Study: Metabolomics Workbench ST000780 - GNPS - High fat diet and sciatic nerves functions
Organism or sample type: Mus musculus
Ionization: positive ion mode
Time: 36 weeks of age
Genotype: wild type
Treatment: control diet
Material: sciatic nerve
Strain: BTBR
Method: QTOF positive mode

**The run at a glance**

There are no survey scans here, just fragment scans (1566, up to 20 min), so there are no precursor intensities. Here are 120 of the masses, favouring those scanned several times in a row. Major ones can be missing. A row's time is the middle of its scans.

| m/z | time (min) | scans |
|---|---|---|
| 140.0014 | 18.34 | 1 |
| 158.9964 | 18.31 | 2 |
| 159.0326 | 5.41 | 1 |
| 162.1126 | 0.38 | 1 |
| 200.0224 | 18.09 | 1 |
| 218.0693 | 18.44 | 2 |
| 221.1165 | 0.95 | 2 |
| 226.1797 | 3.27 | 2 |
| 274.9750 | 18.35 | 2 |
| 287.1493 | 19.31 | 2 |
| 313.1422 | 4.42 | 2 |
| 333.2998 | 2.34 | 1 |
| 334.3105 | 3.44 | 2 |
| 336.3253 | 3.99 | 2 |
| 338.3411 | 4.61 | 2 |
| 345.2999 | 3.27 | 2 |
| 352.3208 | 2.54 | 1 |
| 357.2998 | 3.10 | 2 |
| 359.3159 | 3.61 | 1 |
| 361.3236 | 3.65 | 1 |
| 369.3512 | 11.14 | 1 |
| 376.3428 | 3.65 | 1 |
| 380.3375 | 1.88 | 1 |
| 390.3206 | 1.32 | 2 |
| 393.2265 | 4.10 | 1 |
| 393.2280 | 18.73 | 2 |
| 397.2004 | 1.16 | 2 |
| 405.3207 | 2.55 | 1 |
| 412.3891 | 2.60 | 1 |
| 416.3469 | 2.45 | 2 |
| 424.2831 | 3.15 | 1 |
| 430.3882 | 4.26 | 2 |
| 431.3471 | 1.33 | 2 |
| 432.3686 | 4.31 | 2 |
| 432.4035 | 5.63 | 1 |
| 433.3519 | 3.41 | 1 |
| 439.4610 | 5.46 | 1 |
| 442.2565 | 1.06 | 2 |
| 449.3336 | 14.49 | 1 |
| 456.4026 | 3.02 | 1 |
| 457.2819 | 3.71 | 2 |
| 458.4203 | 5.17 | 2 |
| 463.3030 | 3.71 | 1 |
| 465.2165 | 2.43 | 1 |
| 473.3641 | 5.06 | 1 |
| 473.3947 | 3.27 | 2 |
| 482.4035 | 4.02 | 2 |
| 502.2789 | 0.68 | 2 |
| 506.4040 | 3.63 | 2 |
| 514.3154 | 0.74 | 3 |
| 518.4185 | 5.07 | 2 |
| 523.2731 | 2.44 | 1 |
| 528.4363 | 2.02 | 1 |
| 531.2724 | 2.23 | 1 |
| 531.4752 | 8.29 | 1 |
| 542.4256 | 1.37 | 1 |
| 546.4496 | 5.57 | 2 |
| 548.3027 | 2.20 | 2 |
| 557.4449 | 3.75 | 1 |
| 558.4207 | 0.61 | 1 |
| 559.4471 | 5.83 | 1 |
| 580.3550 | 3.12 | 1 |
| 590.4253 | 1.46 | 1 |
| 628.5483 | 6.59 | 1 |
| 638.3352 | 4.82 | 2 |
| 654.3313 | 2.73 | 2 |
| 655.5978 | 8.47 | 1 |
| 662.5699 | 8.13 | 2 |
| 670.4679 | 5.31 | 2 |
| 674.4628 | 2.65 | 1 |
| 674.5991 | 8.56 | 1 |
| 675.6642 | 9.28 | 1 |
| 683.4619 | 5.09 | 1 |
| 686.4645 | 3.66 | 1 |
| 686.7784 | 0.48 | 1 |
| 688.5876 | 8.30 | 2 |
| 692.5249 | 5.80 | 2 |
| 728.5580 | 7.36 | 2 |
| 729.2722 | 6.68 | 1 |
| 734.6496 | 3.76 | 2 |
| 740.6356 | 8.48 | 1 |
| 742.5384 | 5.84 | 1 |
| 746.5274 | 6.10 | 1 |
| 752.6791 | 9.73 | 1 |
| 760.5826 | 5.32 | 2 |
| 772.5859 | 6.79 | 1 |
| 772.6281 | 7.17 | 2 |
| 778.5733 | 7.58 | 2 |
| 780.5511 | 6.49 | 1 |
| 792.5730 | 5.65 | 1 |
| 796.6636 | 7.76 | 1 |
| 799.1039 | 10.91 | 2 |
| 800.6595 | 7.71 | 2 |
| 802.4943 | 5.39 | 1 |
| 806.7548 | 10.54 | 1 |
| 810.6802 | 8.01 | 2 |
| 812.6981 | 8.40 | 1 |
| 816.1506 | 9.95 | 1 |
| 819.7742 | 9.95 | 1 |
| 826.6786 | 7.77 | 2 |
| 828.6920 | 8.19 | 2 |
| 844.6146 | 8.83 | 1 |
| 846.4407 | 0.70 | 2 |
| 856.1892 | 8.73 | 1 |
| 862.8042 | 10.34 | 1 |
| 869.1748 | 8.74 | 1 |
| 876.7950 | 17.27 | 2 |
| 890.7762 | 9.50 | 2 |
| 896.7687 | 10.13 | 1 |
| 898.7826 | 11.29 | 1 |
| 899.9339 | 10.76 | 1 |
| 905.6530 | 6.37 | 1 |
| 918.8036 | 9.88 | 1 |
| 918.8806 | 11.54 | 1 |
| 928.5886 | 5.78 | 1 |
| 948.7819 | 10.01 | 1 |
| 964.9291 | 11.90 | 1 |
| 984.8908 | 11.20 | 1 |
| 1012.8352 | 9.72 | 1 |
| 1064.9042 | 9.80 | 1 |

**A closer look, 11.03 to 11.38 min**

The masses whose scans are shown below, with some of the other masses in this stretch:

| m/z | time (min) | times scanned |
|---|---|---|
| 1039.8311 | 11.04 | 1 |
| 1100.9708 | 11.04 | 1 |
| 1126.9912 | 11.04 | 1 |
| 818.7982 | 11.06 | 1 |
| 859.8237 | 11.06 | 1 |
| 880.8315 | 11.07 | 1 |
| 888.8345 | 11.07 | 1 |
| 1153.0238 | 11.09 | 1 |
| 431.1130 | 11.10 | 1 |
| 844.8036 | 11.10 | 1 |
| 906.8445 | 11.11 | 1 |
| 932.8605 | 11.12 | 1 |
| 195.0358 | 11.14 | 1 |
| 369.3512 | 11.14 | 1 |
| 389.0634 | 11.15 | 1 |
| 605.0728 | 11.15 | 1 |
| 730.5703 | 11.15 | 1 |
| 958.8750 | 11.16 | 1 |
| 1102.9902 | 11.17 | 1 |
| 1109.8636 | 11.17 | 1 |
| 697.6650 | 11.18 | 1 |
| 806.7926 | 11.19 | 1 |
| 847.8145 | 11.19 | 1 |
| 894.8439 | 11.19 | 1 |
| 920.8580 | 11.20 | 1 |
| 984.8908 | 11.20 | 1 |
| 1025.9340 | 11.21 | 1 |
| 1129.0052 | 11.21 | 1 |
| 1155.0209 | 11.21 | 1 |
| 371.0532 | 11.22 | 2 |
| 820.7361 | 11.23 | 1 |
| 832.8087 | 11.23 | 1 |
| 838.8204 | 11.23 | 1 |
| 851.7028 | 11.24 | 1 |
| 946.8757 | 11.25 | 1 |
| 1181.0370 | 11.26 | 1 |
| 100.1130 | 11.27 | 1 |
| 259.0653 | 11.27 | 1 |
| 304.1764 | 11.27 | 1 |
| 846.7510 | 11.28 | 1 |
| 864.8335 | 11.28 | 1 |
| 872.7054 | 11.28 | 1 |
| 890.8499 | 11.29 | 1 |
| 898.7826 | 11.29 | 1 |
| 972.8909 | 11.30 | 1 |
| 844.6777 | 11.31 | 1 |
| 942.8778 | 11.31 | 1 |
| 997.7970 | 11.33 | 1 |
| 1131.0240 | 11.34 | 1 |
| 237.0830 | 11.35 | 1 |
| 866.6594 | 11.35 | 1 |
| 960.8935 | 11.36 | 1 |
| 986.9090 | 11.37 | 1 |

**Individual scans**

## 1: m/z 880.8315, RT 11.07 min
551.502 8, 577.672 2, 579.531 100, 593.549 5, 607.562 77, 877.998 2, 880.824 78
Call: Lipid: TG 52:0 (C55H106O6, [M+NH4]+).
Fragment ions: 593.549 = C38H73O4+; 551.502 = C35H67O4+

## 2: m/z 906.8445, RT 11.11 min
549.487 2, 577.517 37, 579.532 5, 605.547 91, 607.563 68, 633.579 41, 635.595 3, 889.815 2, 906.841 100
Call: triacylglycerol; TG 54:1; C57H108O6; [M+NH4]+.
Fragment ions: 906.841 = C57H112NO6+ precursor; 577.517 = C37H69O4+

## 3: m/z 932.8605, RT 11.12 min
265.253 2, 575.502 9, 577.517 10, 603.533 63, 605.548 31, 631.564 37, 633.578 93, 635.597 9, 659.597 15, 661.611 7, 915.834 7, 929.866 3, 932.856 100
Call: [M+NH4]+ of TG 56:2, C59H110O6 (rule-based lipid annotation).
Fragment ions: 932.856 = C59H114NO6+ precursor; 661.611 = C43H81O4+; 659.597 = C43H79O4+; 635.597 = C41H79O4+; 631.564 = C41H75O4+; 605.548 = C39H73O4+; 603.533 = C39H71O4+; 577.517 = C37H69O4+; 575.502 = C37H67O4+

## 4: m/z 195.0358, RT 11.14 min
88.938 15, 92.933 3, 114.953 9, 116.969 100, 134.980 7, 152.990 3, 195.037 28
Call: Reads as inorganic or metal-containing ion.

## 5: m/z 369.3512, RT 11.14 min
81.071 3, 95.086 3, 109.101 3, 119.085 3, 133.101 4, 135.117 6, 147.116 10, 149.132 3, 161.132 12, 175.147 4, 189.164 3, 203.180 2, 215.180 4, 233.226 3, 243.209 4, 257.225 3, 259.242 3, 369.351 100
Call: Composition C27H45+; not identified further. Likely class: Steroids and steroid derivatives.
Fragment ions: 369.351 = C27H45+ precursor; 259.242 = C19H31+; 257.225 = C19H29+; 233.226 = C17H29+; 215.180 = C16H23+; 203.180 = C15H23+; 189.164 = C14H21+; 161.132 = C12H17+; 149.132 = C11H17+; 147.116 = C11H15+; 135.117 = C10H15+; 133.101 = C10H13+; 119.085 = C9H11+; 109.101 = C8H13+; 95.086 = C7H11+; 81.071 = C6H9+

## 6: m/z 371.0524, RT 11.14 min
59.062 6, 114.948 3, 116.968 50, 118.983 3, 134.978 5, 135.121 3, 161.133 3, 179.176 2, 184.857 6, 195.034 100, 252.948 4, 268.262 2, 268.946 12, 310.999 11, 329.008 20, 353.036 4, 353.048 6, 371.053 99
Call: Reads as metal adduct ion.

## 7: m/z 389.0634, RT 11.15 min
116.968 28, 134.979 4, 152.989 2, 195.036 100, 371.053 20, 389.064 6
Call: Possibly a dimer of the ion at 195.036. Losses from the precursor: H2O to 371.053.

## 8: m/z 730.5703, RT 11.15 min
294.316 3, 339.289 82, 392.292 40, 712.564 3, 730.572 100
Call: Composition C41H81NO7P+; not identified further. Likely class: Glycerophospholipids.
Fragment ions: 730.572 = C41H81NO7P+ precursor; 392.292 = C20H43NO4P+; 339.289 = C21H39O3+

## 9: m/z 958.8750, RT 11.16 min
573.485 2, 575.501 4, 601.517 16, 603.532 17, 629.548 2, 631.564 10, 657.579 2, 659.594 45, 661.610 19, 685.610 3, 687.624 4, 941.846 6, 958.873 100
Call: triacylglycerol; TG 58:3; C61H112O6; [M+NH4]+.
Fragment ions: 958.873 = C61H116NO6+ precursor; 685.610 = C45H81O4+; 631.564 = C41H75O4+; 629.548 = C41H73O4+; 601.517 = C39H69O4+; 575.501 = C37H67O4+

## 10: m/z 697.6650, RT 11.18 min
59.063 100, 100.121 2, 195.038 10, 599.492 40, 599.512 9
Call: Reads as inorganic or metal-containing ion. A better scan would help confirm this.

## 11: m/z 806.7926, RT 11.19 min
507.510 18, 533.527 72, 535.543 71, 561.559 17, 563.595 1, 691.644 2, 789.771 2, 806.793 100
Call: Best ion formula, uncertain: C52H104NO4+.

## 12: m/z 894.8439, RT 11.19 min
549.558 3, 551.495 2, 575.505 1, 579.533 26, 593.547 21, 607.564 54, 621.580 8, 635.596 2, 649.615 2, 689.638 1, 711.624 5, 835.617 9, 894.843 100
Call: Level 3: TG 53:0 | C56H108O6 | [M+NH4]+.
Fragment ions: 894.843 = C56H112NO6+ precursor; 649.615 = C42H81O4+; 621.580 = C40H77O4+; 607.564 = C39H75O4+; 579.533 = C37H71O4+

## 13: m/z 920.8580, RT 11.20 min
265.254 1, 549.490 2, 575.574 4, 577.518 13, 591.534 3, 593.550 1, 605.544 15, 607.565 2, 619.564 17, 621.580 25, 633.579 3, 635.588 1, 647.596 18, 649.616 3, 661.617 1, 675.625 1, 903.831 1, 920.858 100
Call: Lipid: TG 55:1 (C58H110O6, [M+NH4]+).
Fragment ions: 920.858 = C58H114NO6+ precursor; 661.617 = C43H81O4+; 649.616 = C42H81O4+; 647.596 = C42H79O4+; 633.579 = C41H77O4+; 621.580 = C40H77O4+; 619.564 = C40H75O4+; 607.565 = C39H75O4+; 593.550 = C38H73O4+; 591.534 = C38H71O4+; 577.518 = C37H69O4+; 575.574 = C39H75O2+; 549.490 = C35H65O4+

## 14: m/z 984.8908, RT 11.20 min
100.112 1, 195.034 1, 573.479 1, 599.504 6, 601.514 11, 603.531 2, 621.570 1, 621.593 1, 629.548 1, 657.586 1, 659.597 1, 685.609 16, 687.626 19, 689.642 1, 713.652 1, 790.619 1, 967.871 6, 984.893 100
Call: Lipid: TG 60:4 (C63H114O6, [M+NH4]+).
Fragment ions: 984.893 = C63H118NO6+ precursor; 967.871 = C63H115O6+ (loss of NH3); 689.642 = C45H85O4+; 687.626 = C45H83O4+; 629.548 = C41H73O4+; 599.504 = C39H67O4+; 100.112 = C6H14N+

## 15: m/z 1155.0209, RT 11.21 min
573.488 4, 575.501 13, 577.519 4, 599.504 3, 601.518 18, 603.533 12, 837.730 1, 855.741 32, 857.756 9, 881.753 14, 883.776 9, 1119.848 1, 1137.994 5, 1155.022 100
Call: Composition C73H136NO8+; not identified further.

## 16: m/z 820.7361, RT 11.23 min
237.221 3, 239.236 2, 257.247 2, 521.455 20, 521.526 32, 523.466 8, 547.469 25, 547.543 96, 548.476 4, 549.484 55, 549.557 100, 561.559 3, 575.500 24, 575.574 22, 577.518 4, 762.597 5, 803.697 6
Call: Level 3: TG 48:2 | C51H94O6 | [M+NH4]+. Sum composition; the individual chains are not resolved.
Fragment ions: 547.543 = C37H71O2+; 521.455 = C33H61O4+

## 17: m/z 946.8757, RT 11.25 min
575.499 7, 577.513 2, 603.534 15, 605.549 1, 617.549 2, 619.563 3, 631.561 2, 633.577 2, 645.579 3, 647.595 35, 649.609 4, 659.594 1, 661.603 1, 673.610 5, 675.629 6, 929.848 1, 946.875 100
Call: Level 3: TG 57:2 | C60H112O6 | [M+NH4]+. Sum composition; the individual chains are not resolved.
Fragment ions: 946.875 = C60H116NO6+ precursor; 675.629 = C44H83O4+; 647.595 = C42H79O4+; 617.549 = C40H73O4+; 603.534 = C39H71O4+

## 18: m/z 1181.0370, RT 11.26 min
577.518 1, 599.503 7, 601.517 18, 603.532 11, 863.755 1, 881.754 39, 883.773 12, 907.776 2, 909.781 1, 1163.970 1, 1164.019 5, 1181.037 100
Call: Best ion formula, uncertain: C75H138NO8+. Likely class: Glycerolipids.
Fragment ions: 1181.037 = C75H138NO8+ precursor; 1164.019 = C75H135O8+ (loss of NH3); 907.776 = C59H103O6+; 883.773 = C57H103O6+; 881.754 = C56H99NO6+•

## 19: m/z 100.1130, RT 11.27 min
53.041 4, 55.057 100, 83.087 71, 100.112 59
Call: Losses from the precursor: NH3 to 83.087. By mass alone: 83.087 C6H11+.

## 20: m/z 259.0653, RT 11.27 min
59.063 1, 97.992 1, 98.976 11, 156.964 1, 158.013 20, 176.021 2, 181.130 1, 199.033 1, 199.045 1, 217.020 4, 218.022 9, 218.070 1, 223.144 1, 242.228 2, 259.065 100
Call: Reads as iron adduct ion (FeC13H17NO+).

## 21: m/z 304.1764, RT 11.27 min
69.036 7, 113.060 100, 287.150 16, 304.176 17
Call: [M+NH4]+ of C14H22O6; a weak lead is C=C(C)C(=O)OCCOCCOCCOC(=O)C(=C)C or something close to it. Likely class: Carboxylic acids and derivatives.
Chance of each structure for C14H22O6 [M+NH4]+: C=C(C)C(=O)OCCOCCOCCOC(=O)C(=C)C: 0.47; something else: 0.53
Fragment ions: 304.176 = C14H26NO6+ precursor; 287.150 = C14H23O6+ (loss of NH3); 113.060 = C6H9O2+

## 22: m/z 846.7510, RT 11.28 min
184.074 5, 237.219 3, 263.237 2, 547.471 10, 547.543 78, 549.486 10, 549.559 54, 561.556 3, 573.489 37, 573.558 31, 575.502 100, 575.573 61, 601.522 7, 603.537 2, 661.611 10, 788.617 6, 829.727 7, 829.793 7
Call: Lipid: TG 50:3 (C53H96O6, [M+NH4]+).
Fragment ions: 829.727 = C53H97O6+ (loss of NH3); 661.611 = C43H81O4+; 601.522 = C39H69O4+; 575.502 = C37H67O4+; 573.489 = C37H65O4+; 549.559 = C37H73O2+; 549.486 = C35H65O4+; 547.543 = C37H71O2+; 547.471 = C35H63O4+

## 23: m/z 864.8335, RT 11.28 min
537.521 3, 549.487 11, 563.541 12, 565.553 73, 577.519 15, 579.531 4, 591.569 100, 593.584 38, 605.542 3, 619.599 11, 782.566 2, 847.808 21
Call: Best ion formula, uncertain: C55H110NO5+.
Fragment ions: 847.808 = C55H107O5+ (loss of NH3); 591.569 = C39H75O3+; 565.553 = C37H73O3+; 563.541 = C37H71O3+

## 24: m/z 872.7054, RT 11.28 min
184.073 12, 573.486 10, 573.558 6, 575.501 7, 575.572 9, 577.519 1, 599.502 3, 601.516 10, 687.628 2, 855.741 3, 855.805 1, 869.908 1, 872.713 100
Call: Lipid: PC 42:1 (C50H98NO8P, [M+H]+).
Fragment ions: 872.713 = C50H99NO8P+ precursor; 687.628 = C45H83O4+; 577.519 = C37H69O4+; 184.073 = C5H15NO4P+

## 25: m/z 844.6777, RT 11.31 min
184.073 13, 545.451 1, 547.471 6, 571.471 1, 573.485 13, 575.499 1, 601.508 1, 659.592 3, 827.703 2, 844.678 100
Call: [M+H]+ of PC 40:1, C48H94NO8P (rule-based lipid annotation).
Fragment ions: 844.678 = C48H95NO8P+ precursor; 547.471 = C35H63O4+; 184.073 = C5H15NO4P+

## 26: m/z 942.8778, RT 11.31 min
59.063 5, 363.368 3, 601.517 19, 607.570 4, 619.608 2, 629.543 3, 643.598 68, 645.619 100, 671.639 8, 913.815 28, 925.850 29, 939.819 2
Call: Best ion formula, uncertain: C61H116NO5+.

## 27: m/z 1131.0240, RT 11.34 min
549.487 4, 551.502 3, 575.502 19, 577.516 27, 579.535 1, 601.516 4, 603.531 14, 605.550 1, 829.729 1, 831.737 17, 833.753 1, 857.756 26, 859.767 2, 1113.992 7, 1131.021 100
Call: Composition C71H136NO8+; not identified further.

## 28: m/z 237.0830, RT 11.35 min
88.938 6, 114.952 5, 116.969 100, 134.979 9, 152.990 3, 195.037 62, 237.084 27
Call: Reads as inorganic or metal-containing ion.

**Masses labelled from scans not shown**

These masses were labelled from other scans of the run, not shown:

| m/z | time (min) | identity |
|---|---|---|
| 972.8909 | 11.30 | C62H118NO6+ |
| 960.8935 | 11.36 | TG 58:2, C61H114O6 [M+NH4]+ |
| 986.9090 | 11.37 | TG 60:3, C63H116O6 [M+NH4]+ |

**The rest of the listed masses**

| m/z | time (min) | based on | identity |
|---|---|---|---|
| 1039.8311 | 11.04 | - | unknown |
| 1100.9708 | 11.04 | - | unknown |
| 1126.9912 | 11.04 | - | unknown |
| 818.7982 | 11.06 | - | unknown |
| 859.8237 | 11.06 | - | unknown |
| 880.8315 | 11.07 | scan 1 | TG 52:0, C55H106O6 [M+NH4]+ |
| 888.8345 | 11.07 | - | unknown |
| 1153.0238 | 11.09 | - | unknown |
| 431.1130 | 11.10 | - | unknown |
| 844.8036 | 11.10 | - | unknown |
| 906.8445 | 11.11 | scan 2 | TG 54:1, C57H108O6 [M+NH4]+ |
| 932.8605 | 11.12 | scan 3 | TG 56:2, C59H110O6 [M+NH4]+ |
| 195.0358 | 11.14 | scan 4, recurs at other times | probably an inorganic or metal-containing ion (perhaps background, or a peak's tail) |
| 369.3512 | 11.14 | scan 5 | C27H45+ |
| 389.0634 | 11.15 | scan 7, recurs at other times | unknown (perhaps background, or a peak's tail) |
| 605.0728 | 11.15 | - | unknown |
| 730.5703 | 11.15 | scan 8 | C41H81NO7P+ |
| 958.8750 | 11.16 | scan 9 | TG 58:3, C61H112O6 [M+NH4]+ |
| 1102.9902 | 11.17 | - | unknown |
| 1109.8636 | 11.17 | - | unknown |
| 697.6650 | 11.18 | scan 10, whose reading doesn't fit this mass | unknown |
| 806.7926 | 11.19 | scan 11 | tentatively C52H104NO4+ |
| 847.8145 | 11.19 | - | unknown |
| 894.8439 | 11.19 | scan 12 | TG 53:0, C56H108O6 [M+NH4]+ |
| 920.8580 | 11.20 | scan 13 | TG 55:1, C58H110O6 [M+NH4]+ |
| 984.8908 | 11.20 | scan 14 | TG 60:4, C63H114O6 [M+NH4]+ |
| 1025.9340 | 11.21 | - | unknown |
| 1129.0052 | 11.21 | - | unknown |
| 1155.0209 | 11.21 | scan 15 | probably C73H136NO8+ |
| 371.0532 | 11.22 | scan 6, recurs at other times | probably a metal adduct ion (perhaps background, or a peak's tail) |
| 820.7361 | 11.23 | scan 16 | TG 48:2, C51H94O6 [M+NH4]+ |
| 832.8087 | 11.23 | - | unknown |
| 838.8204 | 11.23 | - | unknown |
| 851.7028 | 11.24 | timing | probably [M+Na]+ of the molecule that gives 846.7510 (TG 50:3) |
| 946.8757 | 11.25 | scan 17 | TG 57:2, C60H112O6 [M+NH4]+ |
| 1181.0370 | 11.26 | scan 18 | tentatively C75H138NO8+ |
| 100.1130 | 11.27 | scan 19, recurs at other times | unknown (perhaps background, or a peak's tail) |
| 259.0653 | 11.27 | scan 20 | probably an iron adduct ion |
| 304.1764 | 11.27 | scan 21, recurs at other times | tentatively C=C(C)C(=O)OCCOCCOCCOC(=O)C(=C)C or an isomer, C14H22O6 [M+NH4]+, usually a lab contaminant (perhaps background, or a peak's tail) |
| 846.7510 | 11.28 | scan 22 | TG 50:3, C53H96O6 [M+NH4]+ |
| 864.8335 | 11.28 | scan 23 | tentatively C55H110NO5+ |
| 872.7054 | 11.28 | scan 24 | PC 42:1, C50H98NO8P [M+H]+ |
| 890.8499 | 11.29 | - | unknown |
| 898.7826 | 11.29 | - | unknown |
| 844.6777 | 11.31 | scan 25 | PC 40:1, C48H94NO8P [M+H]+ |
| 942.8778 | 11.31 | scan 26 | tentatively C61H116NO5+ |
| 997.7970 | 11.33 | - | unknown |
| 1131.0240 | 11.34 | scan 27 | probably C71H136NO8+ |
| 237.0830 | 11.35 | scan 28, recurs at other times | probably an inorganic or metal-containing ion (perhaps background, or a peak's tail) |
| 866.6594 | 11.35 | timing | probably [M+Na]+ of the molecule that gives 844.6777 (PC 40:1) |

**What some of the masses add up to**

- At 11.28 min, 2 masses probably come from one molecule, TG 50:3 (C53H96O6): 846.7510 [M+NH4]+ and 851.7028 [M+Na]+.
- At 11.31 min, 2 masses probably come from one molecule, PC 40:1 (C48H94NO8P): 844.6777 [M+H]+ and 866.6594 [M+Na]+.